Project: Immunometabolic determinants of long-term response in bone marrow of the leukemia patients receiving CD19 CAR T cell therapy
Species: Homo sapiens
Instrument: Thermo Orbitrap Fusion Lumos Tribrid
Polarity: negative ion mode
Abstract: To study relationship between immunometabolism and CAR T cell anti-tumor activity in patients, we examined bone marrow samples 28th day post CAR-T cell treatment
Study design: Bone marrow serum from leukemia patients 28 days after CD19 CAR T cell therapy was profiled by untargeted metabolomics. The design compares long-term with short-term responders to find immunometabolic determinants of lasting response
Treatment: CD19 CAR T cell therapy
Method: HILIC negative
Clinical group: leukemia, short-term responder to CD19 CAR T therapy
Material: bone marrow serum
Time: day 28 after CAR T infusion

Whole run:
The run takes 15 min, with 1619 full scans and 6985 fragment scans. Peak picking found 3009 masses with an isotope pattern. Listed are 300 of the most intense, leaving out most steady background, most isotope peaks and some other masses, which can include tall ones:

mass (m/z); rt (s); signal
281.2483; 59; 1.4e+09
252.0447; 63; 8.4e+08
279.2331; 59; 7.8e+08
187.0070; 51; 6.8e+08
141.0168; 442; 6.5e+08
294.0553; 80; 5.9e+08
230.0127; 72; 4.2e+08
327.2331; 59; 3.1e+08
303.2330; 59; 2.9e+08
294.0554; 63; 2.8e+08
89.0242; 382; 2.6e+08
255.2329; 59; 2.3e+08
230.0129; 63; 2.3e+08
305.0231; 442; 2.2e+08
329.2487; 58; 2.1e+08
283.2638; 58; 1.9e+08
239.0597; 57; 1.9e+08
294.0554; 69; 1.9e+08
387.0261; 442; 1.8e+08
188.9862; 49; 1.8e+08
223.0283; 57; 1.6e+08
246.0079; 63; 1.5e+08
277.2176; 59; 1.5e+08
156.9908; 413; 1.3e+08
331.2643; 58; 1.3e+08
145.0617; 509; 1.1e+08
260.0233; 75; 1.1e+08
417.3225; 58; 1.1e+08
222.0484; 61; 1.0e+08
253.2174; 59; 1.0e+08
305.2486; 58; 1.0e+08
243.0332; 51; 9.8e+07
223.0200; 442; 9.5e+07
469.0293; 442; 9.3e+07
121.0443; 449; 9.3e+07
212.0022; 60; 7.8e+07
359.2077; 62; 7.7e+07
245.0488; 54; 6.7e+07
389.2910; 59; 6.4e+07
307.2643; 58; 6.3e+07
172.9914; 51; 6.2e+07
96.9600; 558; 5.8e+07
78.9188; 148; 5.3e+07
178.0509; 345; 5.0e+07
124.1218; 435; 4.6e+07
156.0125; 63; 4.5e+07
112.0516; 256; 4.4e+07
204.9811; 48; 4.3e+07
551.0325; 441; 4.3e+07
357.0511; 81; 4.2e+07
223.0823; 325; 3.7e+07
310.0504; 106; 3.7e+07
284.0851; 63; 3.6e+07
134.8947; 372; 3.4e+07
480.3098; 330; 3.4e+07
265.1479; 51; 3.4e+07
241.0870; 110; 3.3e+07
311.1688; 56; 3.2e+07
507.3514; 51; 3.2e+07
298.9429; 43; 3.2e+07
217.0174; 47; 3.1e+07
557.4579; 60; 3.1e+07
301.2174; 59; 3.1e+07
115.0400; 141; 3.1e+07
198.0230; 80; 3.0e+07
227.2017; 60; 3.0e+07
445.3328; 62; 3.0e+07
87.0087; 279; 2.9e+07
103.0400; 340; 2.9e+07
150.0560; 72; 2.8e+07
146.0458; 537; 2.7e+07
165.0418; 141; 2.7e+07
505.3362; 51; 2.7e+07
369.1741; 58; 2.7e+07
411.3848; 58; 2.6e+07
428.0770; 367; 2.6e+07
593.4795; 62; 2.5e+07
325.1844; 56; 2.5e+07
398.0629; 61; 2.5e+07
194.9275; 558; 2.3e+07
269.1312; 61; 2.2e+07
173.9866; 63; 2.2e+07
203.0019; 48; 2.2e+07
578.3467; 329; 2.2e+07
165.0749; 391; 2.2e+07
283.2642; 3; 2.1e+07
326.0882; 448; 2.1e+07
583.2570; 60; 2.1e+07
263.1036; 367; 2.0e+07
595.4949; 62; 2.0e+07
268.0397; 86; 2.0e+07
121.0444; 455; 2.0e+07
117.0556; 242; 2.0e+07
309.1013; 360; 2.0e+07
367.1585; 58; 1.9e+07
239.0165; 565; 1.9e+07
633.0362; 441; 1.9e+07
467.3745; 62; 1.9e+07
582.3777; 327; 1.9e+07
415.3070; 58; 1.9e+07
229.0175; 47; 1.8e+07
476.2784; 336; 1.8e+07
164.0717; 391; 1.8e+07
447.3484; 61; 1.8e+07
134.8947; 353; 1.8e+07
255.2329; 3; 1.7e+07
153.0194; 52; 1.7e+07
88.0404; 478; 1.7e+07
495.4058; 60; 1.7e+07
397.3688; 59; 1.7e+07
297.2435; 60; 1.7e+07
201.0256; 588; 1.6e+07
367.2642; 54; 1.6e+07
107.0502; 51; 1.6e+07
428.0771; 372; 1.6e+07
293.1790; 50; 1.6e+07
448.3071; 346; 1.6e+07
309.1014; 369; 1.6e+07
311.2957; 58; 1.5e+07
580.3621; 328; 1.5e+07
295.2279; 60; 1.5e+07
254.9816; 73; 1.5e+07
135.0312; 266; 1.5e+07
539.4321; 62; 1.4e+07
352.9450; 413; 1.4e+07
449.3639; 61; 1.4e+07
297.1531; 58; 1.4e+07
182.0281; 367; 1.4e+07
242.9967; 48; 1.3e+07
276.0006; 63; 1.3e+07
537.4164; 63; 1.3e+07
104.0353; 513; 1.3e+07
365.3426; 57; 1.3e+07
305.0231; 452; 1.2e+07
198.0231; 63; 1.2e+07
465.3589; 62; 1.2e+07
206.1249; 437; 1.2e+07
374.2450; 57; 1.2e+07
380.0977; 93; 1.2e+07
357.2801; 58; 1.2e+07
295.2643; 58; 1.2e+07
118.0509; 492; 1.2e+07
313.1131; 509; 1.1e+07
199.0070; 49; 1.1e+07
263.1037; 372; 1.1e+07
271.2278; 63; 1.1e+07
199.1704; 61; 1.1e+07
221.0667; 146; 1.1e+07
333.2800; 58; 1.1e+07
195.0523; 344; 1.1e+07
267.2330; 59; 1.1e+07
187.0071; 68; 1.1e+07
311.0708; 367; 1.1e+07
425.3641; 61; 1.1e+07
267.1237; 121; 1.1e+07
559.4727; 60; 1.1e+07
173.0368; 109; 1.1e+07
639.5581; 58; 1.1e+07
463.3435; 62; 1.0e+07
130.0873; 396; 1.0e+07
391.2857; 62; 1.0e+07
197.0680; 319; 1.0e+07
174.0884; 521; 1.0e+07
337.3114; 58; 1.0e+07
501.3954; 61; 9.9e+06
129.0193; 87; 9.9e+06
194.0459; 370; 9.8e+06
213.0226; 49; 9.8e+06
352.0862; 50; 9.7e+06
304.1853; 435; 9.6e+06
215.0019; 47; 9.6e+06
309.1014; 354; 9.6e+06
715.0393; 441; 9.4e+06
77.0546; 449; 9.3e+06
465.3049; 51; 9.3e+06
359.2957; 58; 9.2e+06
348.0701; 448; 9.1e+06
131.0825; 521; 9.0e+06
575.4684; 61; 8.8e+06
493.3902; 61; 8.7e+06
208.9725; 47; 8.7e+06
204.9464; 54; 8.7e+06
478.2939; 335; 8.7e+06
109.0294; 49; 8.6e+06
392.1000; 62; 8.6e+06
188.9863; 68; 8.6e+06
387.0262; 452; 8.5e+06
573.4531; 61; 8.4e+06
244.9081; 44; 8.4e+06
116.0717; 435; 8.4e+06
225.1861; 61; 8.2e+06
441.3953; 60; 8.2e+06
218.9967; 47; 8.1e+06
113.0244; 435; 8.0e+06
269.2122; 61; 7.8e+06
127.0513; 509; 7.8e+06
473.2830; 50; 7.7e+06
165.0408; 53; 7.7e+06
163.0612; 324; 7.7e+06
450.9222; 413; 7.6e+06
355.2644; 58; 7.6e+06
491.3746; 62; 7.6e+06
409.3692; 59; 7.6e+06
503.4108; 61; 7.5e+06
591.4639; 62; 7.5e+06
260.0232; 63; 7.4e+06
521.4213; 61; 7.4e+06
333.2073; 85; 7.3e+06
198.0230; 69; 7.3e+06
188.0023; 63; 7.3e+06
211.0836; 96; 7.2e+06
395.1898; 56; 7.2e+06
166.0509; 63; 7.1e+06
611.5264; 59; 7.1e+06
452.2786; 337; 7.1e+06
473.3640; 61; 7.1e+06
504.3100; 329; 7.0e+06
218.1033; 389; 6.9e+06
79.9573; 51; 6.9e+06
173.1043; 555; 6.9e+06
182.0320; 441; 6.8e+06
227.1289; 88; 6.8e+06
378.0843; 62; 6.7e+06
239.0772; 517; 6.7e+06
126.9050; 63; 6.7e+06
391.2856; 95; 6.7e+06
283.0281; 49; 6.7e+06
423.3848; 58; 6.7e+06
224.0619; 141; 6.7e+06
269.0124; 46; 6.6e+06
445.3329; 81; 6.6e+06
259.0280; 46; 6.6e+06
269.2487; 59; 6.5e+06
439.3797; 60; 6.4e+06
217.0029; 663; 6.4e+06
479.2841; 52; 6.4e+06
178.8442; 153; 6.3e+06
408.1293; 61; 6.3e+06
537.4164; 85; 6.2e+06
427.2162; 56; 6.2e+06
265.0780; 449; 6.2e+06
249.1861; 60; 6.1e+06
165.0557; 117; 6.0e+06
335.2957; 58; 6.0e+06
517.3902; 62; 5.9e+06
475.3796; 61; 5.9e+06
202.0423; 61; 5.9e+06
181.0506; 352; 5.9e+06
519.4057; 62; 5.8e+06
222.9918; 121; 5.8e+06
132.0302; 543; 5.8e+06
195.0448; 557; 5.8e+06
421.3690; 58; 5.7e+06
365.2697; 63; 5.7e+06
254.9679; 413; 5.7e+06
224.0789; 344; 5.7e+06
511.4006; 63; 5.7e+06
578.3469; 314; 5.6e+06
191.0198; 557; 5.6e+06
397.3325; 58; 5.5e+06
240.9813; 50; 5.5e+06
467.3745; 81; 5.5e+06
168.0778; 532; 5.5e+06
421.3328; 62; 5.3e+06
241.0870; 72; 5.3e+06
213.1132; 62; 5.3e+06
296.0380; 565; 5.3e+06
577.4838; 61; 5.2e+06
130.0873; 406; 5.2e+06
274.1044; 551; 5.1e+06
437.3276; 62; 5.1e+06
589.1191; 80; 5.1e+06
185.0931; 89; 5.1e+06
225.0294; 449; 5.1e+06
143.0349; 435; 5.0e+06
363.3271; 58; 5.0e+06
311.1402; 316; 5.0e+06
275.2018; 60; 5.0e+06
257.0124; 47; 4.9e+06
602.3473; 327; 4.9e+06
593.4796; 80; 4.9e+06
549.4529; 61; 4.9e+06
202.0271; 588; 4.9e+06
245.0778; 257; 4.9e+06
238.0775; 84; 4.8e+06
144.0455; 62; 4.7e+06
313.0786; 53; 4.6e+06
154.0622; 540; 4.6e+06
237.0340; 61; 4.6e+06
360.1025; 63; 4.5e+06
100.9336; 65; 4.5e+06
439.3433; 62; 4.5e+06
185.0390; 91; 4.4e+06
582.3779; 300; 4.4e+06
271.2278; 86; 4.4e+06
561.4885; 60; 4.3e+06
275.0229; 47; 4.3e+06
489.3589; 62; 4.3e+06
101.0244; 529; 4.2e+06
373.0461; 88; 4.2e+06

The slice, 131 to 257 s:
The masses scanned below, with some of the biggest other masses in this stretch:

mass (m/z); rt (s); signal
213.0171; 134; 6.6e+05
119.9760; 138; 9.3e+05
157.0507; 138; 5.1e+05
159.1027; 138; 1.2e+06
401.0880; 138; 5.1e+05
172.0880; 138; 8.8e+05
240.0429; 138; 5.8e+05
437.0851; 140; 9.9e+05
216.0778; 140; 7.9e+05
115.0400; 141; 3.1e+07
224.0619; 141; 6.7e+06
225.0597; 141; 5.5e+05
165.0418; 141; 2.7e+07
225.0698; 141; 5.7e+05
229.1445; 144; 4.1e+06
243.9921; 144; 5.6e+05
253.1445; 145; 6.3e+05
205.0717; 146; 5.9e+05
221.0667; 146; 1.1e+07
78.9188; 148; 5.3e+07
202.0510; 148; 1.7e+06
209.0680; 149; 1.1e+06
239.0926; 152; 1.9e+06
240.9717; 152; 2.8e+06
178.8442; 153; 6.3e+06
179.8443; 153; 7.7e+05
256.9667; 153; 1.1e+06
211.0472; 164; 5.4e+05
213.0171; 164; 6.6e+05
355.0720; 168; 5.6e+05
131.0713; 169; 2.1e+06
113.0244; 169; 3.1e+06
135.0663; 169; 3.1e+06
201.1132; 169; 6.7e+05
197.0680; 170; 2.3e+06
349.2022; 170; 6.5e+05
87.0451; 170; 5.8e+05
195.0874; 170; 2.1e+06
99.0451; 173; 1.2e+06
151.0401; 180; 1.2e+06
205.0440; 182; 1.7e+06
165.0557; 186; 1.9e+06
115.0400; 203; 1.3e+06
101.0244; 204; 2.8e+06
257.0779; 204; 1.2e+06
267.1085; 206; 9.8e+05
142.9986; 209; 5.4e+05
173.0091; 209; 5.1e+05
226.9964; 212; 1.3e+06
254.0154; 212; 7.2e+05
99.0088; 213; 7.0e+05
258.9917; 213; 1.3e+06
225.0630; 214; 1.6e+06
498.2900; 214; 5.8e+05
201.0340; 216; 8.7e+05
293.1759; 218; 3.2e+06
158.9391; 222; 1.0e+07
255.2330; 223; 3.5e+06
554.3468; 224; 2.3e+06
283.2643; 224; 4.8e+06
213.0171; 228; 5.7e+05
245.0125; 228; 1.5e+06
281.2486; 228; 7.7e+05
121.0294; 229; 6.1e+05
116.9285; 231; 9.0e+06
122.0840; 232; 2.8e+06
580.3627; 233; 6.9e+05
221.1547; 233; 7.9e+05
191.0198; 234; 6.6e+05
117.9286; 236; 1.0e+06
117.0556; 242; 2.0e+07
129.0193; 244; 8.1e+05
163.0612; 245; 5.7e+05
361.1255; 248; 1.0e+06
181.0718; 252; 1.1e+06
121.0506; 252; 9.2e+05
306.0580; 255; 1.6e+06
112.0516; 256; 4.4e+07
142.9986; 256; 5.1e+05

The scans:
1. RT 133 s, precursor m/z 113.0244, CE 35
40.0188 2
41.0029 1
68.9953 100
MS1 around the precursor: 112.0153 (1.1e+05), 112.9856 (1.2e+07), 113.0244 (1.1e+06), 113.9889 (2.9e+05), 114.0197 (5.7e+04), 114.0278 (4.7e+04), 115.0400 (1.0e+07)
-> Ion C5H5O3-, likely [M-H]- of C5H6O3; structure open. Much of the strong signal is not assigned to this ion. The spectrum may be mixed.

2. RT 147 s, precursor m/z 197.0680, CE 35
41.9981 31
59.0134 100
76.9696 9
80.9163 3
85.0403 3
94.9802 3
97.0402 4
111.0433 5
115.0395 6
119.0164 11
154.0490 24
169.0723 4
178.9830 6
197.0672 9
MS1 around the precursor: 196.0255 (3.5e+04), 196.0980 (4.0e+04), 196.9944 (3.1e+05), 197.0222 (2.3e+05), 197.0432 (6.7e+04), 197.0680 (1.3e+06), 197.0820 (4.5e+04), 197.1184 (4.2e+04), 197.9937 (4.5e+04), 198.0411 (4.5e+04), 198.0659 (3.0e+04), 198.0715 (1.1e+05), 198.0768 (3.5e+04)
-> Ion C7H9N4O3-, likely [M-H]- of C7H10N4O3; structure open. Estimated probability 0.99.
Annotated peaks:
  41.9981 CNO-
  59.0134 C2H3O2-
  97.0402 C4H5N2O-
  115.0395 C5H7O3- (C2H2N4 lost)
  154.0490 C5H6N4O2-•
  169.0723 C6H9N4O2- (CO lost)
  197.0672 precursor

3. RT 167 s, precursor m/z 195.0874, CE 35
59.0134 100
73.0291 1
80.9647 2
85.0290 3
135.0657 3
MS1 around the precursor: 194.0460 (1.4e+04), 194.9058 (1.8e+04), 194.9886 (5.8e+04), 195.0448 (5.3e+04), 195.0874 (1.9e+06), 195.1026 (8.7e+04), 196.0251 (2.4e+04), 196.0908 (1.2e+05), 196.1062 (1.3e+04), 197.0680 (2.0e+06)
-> Ion formula C7H15O6-; adduct and structure open. Estimated probability 0.93.
Annotated peaks:
  59.0134 C2H3O2-

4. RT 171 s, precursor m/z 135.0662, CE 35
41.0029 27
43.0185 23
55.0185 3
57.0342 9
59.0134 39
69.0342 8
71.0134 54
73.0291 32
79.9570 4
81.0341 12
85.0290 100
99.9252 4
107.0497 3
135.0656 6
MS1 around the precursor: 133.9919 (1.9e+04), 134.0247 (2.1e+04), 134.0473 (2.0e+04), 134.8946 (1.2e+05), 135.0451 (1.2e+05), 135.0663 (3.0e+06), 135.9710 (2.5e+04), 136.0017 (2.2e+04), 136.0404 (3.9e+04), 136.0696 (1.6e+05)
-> Best ion formula, uncertain: C5H11O4-. Another ion of the same compound would help confirm this. Estimated probability 0.73.
Annotated peaks:
  41.0029 C2HO-
  43.0185 C2H3O- (C3H8O3 lost)
  57.0342 C3H5O- (C2H6O3 lost)
  59.0134 C2H3O2- (C3H8O2 lost)
  69.0342 C4H5O-
  71.0134 C3H3O2-
  73.0291 C3H5O2- (C2H6O2 lost)
  81.0341 C5H5O- (3 H2O lost)
  85.0290 C4H5O2-
  135.0656 precursor

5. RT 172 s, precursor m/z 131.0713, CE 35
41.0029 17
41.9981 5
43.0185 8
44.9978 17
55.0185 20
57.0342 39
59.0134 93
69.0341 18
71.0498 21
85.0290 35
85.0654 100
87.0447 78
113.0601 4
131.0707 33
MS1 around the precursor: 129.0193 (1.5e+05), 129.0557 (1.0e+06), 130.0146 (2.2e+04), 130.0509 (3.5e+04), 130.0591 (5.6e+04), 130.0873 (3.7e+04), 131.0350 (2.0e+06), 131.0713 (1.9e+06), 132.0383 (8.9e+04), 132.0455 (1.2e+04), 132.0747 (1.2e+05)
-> Ion formula C6H11O3-; adduct and structure open. Estimated probability 1.00.
Annotated peaks:
  41.0029 C2HO- (C4H10O2 lost)
  43.0185 C2H3O- (C4H8O2 lost)
  44.9978 CHO2- (C5H10O lost)
  55.0185 C3H3O- (C3H8O2 lost)
  57.0342 C3H5O- (C3H6O2 lost)
  59.0134 C2H3O2- (C4H8O lost)
  69.0341 C4H5O- (C2H6O2 lost)
  71.0498 C4H7O- (C2H4O2 lost)
  85.0290 C4H5O2- (C2H6O lost)
  85.0654 C5H9O- (CH2O2 lost)
  87.0447 C4H7O2- (C2H4O lost)
  131.0707 precursor

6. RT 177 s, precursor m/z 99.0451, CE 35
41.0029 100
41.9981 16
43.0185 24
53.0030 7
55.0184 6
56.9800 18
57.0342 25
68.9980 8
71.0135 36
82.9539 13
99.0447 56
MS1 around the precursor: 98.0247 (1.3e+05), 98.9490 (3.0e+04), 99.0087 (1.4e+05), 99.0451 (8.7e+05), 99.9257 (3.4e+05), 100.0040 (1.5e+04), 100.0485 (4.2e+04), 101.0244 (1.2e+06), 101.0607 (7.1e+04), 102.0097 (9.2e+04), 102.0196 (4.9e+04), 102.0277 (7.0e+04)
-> Ion formula C5H7O2-; adduct and structure open. Estimated probability 1.00.
Annotated peaks:
  41.0029 C2HO- (C3H6O lost)
  43.0185 C2H3O- (C3H4O lost)
  53.0030 C3HO- (C2H6O lost)
  55.0184 C3H3O- (C2H4O lost)
  57.0342 C3H5O- (C2H2O lost)
  68.9980 C3HO2- (C2H6 lost)
  71.0135 C3H3O2- (C2H4 lost)
  99.0447 precursor

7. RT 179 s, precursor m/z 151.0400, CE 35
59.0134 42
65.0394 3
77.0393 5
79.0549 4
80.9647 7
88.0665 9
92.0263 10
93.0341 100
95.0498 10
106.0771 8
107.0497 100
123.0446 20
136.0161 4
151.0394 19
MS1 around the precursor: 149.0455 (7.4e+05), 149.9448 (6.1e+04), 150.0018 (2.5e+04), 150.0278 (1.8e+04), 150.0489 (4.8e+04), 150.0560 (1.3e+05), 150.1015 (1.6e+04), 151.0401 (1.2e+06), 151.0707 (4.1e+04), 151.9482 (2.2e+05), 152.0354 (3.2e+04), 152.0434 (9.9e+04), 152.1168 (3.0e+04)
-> [M-H]- of C8H8O3; best candidate, uncertain: Phenoxyacetic acid, O=C(O)COc1ccccc1. Estimated probability 0.66.
Chance of each structure for C8H8O3 [M-H]-:
  Phenoxyacetic acid, O=C(O)COc1ccccc1, p=66%
  2,4'-dihydroxyacetophenone, O=C(CO)c1ccc(O)cc1, p=4%
  something else, p=30%
Annotated peaks:
  59.0134 C2H3O2- (C6H4O lost)
  77.0393 C6H5- (C2H2O3 lost)
  92.0263 C6H4O-•
  93.0341 C6H5O- (C2H2O2 lost)
  95.0498 C6H7O- (C2O2 lost)
  107.0497 C7H7O- (CO2 lost)
  123.0446 C7H7O2- (CO lost)
  151.0394 precursor

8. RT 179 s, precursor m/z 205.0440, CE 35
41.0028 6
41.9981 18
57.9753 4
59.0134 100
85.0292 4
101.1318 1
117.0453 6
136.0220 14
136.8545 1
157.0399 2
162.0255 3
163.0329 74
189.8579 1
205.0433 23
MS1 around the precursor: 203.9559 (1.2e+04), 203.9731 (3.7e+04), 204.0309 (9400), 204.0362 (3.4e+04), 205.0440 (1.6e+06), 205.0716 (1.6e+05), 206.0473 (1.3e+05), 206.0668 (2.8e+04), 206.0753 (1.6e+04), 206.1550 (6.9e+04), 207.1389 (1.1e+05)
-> Best ion formula, uncertain: C10H9N2OS-. Estimated probability 0.61.
Annotated peaks:
  41.0028 C2HO-
  41.9981 CNO-
  117.0453 C7H5N2- (C3H4OS lost)
  136.0220 C7H6NS- (C3H3NO lost)
  163.0329 C8H7N2S- (C2H2O lost)
  205.0433 precursor

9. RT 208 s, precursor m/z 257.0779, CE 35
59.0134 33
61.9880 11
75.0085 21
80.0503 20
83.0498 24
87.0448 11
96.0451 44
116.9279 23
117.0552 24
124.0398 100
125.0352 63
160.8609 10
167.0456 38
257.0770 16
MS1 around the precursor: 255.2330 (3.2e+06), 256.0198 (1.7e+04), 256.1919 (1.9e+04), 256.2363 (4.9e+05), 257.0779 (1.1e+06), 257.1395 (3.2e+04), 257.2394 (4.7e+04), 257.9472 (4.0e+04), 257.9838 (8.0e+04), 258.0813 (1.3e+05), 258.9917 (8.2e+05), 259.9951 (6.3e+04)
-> Ion formula C10H13N2O6-; adduct and structure open. Estimated probability 1.00. Likely class: Pyrimidine nucleosides.
Annotated peaks:
  59.0134 C2H3O2-
  75.0085 C2H3O3-
  80.0503 C5H6N-
  83.0498 C5H7O-
  87.0448 C4H7O2-
  96.0451 C5H6NO-
  117.0552 C5H9O3-
  124.0398 C6H6NO2-
  125.0352 C5H5N2O2-
  167.0456 C7H7N2O3- (C3H6O3 lost)
  257.0770 precursor

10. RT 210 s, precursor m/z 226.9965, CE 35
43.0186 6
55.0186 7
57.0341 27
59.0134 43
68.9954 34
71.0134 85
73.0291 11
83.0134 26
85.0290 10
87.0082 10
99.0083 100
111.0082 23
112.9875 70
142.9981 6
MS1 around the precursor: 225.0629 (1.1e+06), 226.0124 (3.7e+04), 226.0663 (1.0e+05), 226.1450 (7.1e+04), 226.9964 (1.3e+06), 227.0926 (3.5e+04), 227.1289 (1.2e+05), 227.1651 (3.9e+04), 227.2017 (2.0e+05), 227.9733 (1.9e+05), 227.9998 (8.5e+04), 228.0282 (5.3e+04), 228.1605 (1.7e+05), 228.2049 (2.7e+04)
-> Ion C6H8ClO7-, likely [M+Cl]- of C6H8O7; structure open. Another ion of the same compound would help confirm this. Estimated probability 0.91.
Annotated peaks:
  43.0186 C2H3O-
  55.0186 C3H3O-
  57.0341 C3H5O-
  59.0134 C2H3O2-
  71.0134 C3H3O2-
  73.0291 C3H5O2-
  83.0134 C4H3O2-
  85.0290 C4H5O2-
  87.0082 C3H3O3-
  99.0083 C4H3O3-
  111.0082 C5H3O3-
  112.9875 C4HO4-
  142.9981 C5H3O5-

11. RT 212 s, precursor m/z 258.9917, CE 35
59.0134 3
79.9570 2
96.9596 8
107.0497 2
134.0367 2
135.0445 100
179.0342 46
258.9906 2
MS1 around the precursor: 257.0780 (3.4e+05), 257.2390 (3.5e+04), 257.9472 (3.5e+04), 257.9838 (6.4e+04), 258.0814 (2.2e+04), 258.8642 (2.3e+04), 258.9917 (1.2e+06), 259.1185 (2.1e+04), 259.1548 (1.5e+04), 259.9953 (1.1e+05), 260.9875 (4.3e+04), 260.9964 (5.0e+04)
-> Ion C9H7O7S-, likely [M-H]- of C9H8O7S; structure open. Estimated probability 0.99. Likely class: Cinnamic acids and derivatives.
Chance of each structure for C9H8O7S [M-H]-:
  caffeic acid 3-sulfate, O=C(O)C=Cc1ccc(O)c(OS(=O)(=O)O)c1, p=12%
  Caffeic acid 4-O-sulfate, O=C(O)C=Cc1ccc(OS(=O)(=O)O)c(O)c1, p=11%
  something else, p=77%
Annotated peaks:
  96.9596 HO4S-
  135.0445 C8H7O2-
  179.0342 C9H7O4- (SO3 lost)
  258.9906 precursor

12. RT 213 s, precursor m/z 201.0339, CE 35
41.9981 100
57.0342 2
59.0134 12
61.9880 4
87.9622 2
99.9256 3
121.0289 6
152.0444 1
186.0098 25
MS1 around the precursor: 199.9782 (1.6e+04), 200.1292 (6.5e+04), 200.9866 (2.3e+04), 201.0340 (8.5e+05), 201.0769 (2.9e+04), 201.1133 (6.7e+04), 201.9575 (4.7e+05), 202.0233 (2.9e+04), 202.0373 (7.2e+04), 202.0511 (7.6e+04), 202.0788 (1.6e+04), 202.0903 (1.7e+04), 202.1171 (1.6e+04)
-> Ion C7H9N2O3S-, likely [M-H]- of C7H10N2O3S; structure open. Estimated probability 0.73.
Annotated peaks:
  41.9981 CNO-
  59.0134 C2H3O2-
  121.0289 C7H5O2- (H4N2OS lost)
  186.0098 C6H6N2O3S-•

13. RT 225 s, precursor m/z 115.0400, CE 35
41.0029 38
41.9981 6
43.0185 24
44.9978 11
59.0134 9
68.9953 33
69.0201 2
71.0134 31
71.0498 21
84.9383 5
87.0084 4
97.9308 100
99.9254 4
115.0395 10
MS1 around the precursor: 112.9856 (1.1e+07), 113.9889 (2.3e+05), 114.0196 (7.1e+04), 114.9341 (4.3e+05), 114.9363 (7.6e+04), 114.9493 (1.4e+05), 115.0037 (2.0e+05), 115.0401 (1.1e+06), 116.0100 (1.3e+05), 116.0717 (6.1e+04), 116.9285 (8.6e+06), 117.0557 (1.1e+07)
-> Ion formula C5H7O3-; adduct and structure open.

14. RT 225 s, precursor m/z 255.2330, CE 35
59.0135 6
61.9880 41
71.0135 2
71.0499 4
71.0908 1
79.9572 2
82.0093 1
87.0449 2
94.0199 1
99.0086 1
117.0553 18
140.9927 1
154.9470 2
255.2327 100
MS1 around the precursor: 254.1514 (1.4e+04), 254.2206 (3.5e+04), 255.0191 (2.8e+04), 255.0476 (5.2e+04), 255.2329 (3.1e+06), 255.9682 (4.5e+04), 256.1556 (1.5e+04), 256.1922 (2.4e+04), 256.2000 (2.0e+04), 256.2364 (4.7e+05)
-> Ion formula C16H31O2-; adduct and structure open. May be an in-source fragment.

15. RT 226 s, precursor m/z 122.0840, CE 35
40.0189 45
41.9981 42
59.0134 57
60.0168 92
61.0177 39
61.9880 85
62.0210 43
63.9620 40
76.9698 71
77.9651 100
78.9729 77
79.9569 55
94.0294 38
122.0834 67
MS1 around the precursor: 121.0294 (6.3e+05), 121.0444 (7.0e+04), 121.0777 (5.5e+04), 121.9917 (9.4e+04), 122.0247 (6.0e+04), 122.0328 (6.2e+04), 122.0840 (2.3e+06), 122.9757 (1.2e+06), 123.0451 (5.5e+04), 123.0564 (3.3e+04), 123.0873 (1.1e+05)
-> No confident formula. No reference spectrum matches.

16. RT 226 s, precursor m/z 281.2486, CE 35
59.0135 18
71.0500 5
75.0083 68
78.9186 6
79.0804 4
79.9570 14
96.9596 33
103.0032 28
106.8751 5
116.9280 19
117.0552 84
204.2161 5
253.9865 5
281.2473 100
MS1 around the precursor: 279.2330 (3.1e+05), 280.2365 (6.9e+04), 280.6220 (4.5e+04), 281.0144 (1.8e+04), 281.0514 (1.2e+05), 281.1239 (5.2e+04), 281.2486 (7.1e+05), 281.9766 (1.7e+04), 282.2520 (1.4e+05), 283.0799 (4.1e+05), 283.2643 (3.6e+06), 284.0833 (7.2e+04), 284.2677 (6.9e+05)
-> Best ion formula, uncertain: C18H33O2-. Much of the strong signal is not assigned to this ion.

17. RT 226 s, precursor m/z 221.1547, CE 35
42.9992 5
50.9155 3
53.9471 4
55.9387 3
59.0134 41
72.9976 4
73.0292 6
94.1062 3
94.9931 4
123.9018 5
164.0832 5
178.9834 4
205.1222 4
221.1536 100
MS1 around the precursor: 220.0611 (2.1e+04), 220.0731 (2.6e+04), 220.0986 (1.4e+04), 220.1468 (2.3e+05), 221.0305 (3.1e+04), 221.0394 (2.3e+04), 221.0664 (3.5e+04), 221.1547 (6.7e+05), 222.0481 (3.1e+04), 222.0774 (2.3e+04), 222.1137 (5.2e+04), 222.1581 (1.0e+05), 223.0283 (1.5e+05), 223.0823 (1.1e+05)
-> Ion C14H21O2-, likely [M-H]- of C14H22O2; structure open. Estimated probability 0.93. Likely class: Benzene and substituted derivatives. A better scan would help confirm this.
Chance of each structure for C14H22O2 [M-H]-:
  2,5-Di-tert-butylhydroquinone, CC(C)(C)c1cc(O)c(C(C)(C)C)cc1O, p=32%
  2,6-Di-tert-butylhydroquinone, CC(C)(C)c1cc(O)cc(C(C)(C)C)c1O, p=27%
  something else, p=41%
Annotated peaks:
  59.0134 C2H3O2-
  73.0292 C3H5O2-
  164.0832 C10H12O2-•
  205.1222 C13H17O2- (CH4 lost)
  221.1536 precursor

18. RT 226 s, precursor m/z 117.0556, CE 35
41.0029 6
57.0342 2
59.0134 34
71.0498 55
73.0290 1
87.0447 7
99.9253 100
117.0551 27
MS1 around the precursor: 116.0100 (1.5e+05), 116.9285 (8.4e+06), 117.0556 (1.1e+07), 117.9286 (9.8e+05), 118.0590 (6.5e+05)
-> Ion formula C5H9O3-; adduct and structure open.

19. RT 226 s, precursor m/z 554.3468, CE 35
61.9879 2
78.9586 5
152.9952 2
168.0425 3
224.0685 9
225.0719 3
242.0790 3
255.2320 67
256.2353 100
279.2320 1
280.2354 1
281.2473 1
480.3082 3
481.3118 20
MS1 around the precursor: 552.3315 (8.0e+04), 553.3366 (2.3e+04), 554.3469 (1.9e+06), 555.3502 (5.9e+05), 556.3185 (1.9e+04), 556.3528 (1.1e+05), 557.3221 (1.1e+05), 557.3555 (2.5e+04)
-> Ion formula C26H53NO9P-; adduct and structure open. Much of the strong signal is not assigned to this ion.

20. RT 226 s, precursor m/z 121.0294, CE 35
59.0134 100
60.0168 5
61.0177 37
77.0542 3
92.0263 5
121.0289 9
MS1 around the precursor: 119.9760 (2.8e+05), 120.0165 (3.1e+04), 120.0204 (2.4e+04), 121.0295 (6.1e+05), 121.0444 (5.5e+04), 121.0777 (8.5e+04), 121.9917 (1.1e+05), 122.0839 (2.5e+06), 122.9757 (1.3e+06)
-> Ion C7H5O2-, likely [M-H]- of C7H6O2; structure open.

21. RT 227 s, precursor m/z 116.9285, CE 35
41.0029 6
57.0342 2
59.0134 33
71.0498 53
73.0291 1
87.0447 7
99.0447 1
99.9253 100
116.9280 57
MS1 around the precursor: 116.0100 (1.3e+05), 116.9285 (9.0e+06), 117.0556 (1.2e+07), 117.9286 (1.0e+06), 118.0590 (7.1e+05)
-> No confident formula. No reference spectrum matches. The spectrum may be mixed.

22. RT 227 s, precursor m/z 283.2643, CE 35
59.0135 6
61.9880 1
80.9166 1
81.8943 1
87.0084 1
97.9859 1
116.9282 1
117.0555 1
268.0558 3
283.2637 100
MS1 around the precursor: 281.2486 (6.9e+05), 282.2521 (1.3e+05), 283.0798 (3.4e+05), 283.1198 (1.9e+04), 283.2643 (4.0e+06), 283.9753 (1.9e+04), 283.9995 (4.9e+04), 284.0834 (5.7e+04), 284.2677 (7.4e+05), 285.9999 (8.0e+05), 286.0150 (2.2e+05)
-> Ion formula C18H35O2-; adduct and structure open. May be an in-source fragment.

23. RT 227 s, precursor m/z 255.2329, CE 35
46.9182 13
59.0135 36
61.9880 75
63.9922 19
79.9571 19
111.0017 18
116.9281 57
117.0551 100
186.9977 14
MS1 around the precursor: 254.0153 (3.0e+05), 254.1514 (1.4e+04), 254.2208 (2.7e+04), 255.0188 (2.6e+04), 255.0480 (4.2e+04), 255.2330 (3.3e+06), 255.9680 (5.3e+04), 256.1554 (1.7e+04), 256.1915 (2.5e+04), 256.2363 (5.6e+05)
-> Ion formula C16H31O2-; adduct and structure open. May be an in-source fragment. Much of the strong signal is not assigned to this ion.

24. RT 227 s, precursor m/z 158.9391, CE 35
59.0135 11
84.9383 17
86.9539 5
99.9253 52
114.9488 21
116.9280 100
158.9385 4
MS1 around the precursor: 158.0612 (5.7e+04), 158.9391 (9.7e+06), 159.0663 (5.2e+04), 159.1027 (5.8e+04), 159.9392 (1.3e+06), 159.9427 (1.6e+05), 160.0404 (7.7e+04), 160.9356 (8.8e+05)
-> Likely inorganic or metal-containing ion. Estimated probability 0.80.

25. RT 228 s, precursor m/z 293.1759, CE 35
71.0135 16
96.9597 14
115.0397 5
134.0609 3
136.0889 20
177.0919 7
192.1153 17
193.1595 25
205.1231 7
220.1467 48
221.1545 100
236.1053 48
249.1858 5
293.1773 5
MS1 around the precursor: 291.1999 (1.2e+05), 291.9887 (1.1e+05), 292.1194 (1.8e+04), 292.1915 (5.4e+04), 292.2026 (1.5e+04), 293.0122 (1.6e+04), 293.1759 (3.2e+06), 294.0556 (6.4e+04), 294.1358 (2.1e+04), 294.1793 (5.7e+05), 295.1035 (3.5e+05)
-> Likely CC(C)(C)C1=CC(O)(CCC(=O)O)C=C(C(C)(C)C)C1=O or a close isomer (C17H26O4, [M-H]-). Estimated probability 0.83. Likely class: Prenol lipids.
Chance of each structure for C17H26O4 [M-H]-:
  CC(C)(C)C1=CC(O)(CCC(=O)O)C=C(C(C)(C)C)C1=O, p=48%
  something else, p=52%
Annotated peaks:
  71.0135 C3H3O2-
  115.0397 C5H7O3-
  136.0889 C9H12O-•
  177.0919 C11H13O2-
  192.1153 C12H16O2-•
  193.1595 C13H21O-
  205.1231 C13H17O2- (C4H8O2 lost)
  220.1467 C14H20O2-•
  221.1545 C14H21O2- (C3H4O2 lost)
  293.1773 precursor

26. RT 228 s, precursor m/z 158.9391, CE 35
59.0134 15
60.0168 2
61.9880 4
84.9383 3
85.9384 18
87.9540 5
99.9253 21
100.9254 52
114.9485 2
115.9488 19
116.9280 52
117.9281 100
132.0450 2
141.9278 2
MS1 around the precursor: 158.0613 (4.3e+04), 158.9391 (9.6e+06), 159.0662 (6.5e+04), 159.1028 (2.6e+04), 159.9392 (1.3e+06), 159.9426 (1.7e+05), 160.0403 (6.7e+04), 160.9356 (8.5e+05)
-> Likely inorganic or metal-containing ion. Estimated probability 0.80.

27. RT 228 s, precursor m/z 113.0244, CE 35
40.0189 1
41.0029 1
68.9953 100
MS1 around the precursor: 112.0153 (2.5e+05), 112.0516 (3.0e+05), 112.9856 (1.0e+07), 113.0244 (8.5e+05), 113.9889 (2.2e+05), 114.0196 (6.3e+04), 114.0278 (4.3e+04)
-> Ion C5H5O3-, likely [M-H]- of C5H6O3; structure open. Much of the strong signal is not assigned to this ion. The spectrum may be mixed.

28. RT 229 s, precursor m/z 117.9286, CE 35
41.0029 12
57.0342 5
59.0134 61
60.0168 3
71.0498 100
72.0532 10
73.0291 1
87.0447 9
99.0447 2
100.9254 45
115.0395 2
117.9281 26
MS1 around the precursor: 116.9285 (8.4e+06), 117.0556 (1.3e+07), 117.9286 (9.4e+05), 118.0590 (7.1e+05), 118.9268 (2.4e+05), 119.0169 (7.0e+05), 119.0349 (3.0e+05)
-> No confident formula. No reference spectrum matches.

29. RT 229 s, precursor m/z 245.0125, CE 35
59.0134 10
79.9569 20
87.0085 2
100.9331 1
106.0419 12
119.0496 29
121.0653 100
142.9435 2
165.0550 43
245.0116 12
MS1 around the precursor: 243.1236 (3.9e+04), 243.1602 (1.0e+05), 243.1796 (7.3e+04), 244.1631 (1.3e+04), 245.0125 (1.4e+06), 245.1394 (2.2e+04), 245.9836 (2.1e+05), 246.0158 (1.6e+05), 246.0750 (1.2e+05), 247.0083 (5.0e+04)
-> Putatively 3-(3-Hydroxyphenyl)propionic acid sulfate (C9H10O6S, [M-H]-): O=C(O)CCc1cccc(OS(=O)(=O)O)c1. Belongs to Phenylpropanoids and polyketides / Phenylpropanoic acids.
Annotated peaks:
  106.0419 C7H6O-•
  119.0496 C8H7O-
  121.0653 C8H9O-
  165.0550 C9H9O3- (*Oc1cccc(CCC(=O)O)c1)
  245.0116 precursor

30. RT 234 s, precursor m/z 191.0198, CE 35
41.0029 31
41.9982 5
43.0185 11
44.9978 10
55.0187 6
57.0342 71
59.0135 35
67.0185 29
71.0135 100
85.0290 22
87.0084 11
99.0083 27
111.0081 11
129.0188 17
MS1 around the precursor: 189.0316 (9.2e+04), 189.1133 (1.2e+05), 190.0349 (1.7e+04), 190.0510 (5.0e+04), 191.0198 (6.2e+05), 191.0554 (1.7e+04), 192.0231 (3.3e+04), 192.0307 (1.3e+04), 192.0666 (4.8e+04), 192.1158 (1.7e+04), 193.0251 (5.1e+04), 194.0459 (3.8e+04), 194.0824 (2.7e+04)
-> Ion C6H7O7-, likely [M-H]- of C6H8O7; structure open. Estimated probability 1.00.
Chance of each structure for C6H8O7 [M-H]-:
  Citric acid, O=C(O)CC(O)(CC(=O)O)C(=O)O, p=29%
  3,5,6-trihydroxy-4-oxooxane-2-carboxylic acid, O=C1C(O)C(O)OC(C(=O)O)C1O, p=12%
  Isocitric acid, O=C(O)CC(C(=O)O)C(O)C(=O)O, p=10%
  Glucaro-1,4-lactone, O=C1OC(C(O)C(=O)O)C(O)C1O, p=8%
  something else, p=41%
Annotated peaks:
  41.0029 C2HO-
  43.0185 C2H3O-
  44.9978 CHO2-
  55.0187 C3H3O-
  57.0342 C3H5O-
  59.0135 C2H3O2-
  67.0185 C4H3O-
  71.0135 C3H3O2-
  85.0290 C4H5O2-
  87.0084 C3H3O3-
  99.0083 C4H3O3- (C2H4O4 lost)
  111.0081 C5H3O3- (CH4O4 lost)
  129.0188 C5H5O4- (CH2O3 lost)

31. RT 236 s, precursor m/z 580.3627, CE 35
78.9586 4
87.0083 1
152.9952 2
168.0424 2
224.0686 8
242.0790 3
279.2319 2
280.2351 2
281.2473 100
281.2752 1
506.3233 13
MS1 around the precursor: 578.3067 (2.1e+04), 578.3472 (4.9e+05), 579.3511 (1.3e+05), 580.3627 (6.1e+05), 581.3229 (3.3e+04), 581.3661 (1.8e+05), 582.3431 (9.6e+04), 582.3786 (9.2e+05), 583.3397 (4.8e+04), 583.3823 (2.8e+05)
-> Ion C28H55NO9P-, likely [M+CH3COO]- of C26H52NO7P; structure open. Estimated probability 0.95. Likely class: Glycerophospholipids.
Annotated peaks:
  224.0686 C7H15NO5P-
  281.2473 C18H33O2-
  506.3233 C25H49NO7P- (C3H6O2 lost)

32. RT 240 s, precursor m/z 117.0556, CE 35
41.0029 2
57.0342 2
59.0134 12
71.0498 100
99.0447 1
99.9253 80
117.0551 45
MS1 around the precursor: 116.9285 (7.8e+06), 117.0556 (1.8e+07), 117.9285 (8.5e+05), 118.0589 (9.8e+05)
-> Ion formula C5H9O3-; adduct and structure open. Estimated probability 0.99.
Annotated peaks:
  59.0134 C2H3O2- (C3H6O lost)
  71.0498 C4H7O- (CH2O2 lost)
  117.0551 precursor

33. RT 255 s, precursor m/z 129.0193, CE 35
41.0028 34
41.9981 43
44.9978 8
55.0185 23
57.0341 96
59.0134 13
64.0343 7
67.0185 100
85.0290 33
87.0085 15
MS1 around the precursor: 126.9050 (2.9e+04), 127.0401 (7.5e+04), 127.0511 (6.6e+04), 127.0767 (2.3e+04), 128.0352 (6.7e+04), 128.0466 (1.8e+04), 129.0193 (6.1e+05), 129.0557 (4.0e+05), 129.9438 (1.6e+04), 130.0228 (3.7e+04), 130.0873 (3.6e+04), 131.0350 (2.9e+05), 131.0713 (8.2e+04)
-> Ion C5H5O4-, likely [M-H]- of C5H6O4; structure open. Estimated probability 0.98.
Chance of each structure for C5H6O4 [M-H]-:
  2-hydroxy-4-oxopent-2-enoic acid, CC(=O)C=C(O)C(=O)O, p=11%
  3-hydroxy-2,3-dihydrofuran-5-carboxylic acid, O=C(O)C1=CC(O)CO1, p=10%
  1-hydroxy-3-oxocyclobutane-1-carboxylic acid, O=C1CC(O)(C(=O)O)C1, p=6%
  something else, p=73%
Annotated peaks:
  41.0028 C2HO- (C3H4O3 lost)
  44.9978 CHO2- (C4H4O2 lost)
  55.0185 C3H3O- (C2H2O3 lost)
  57.0341 C3H5O- (C2O3 lost)
  59.0134 C2H3O2- (C3H2O2 lost)
  67.0185 C4H3O- (CH2O3 lost)
  85.0290 C4H5O2- (CO2 lost)
  87.0085 C3H3O3- (C2H2O lost)

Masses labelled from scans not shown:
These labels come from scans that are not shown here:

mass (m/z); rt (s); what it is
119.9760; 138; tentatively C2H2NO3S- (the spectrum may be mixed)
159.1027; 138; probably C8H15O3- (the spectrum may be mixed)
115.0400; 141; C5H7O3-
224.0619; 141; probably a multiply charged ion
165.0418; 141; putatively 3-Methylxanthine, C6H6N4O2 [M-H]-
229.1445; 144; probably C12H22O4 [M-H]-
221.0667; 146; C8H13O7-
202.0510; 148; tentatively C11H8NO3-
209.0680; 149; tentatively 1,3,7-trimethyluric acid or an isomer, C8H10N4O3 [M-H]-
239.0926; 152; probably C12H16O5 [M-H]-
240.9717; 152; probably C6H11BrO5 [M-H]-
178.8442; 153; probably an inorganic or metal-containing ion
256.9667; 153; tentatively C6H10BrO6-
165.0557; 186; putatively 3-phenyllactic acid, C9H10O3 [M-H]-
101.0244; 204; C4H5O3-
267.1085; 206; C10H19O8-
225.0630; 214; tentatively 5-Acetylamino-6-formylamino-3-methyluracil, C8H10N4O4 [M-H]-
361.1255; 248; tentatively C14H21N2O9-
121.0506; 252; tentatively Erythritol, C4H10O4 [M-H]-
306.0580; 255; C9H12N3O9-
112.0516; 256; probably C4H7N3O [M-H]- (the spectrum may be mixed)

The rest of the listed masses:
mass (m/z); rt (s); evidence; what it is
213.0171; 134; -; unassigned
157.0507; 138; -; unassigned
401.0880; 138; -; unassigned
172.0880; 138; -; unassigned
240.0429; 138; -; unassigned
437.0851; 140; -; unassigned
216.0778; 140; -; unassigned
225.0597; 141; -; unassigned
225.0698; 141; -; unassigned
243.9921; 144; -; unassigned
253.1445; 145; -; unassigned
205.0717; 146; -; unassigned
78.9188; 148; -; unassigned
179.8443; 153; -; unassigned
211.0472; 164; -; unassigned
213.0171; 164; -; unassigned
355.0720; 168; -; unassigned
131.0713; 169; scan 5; C6H11O3-
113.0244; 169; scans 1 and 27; probably C5H6O3 [M-H]- (the spectrum may be mixed)
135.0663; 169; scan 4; tentatively C5H11O4-
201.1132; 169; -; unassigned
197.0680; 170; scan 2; probably C7H10N4O3 [M-H]-
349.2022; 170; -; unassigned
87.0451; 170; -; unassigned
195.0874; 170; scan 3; C7H15O6-
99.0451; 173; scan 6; C5H7O2-
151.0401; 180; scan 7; tentatively Phenoxyacetic acid, C8H8O3 [M-H]-
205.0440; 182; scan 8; tentatively C10H9N2OS-
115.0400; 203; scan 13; probably C5H7O3-
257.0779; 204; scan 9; C10H13N2O6-
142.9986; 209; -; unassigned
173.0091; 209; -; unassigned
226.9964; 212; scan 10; probably C6H8O7 [M+Cl]-
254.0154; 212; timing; probably [M+NO3]- of the molecule that gives 226.9964 (C6H8O7)
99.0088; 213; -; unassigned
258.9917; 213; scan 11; probably C9H8O7S [M-H]-
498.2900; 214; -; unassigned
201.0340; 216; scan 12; probably C7H10N2O3S [M-H]-
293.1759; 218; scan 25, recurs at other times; likely CC(C)(C)C1=CC(O)(CCC(=O)O)C=C(C(C)(C)C)C1=O or an isomer, C17H26O4 [M-H]-, usually a lab contaminant (perhaps background, or a peak's tail)
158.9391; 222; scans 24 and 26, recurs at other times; probably an inorganic or metal-containing ion (perhaps background, or a peak's tail)
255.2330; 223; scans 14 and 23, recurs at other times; probably C16H31O2- (perhaps background, or a peak's tail)
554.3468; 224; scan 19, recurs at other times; probably C26H53NO9P- (the spectrum may be mixed) (perhaps background, or a peak's tail)
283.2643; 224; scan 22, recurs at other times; probably C18H35O2- (perhaps background, or a peak's tail)
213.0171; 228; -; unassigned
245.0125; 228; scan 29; putatively 3-(3-Hydroxyphenyl)propionic acid sulfate, C9H10O6S [M-H]-
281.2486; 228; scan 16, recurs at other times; tentatively C18H33O2- (the spectrum may be mixed) (perhaps background, or a peak's tail)
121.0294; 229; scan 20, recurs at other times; probably C7H6O2 [M-H]- (perhaps background, or a peak's tail)
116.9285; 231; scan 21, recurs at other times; unassigned (perhaps background, or a peak's tail)
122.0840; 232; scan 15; unassigned
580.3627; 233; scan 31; probably C26H52NO7P [M+CH3COO]-
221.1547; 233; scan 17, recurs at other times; probably C14H22O2 [M-H]- (perhaps background, or a peak's tail)
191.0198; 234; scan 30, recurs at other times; probably C6H8O7 [M-H]- (perhaps background, or a peak's tail)
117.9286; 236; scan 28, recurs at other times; unassigned (perhaps background, or a peak's tail)
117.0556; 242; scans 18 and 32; probably C5H9O3-
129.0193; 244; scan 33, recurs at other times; probably C5H6O4 [M-H]- (perhaps background, or a peak's tail)
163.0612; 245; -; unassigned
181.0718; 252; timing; probably [M+CH3COO]- of the molecule that gives 121.0506 (tentatively Erythritol)
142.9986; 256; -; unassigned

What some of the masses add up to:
- At 212 s, 2 masses probably come from one molecule, C6H8O7: 226.9964 [M+Cl]- and 254.0154 [M+NO3]-.
- At 252 s, 2 masses probably come from one molecule, tentatively Erythritol (C4H10O4): 121.0506 [M-H]- and 181.0718 [M+CH3COO]-.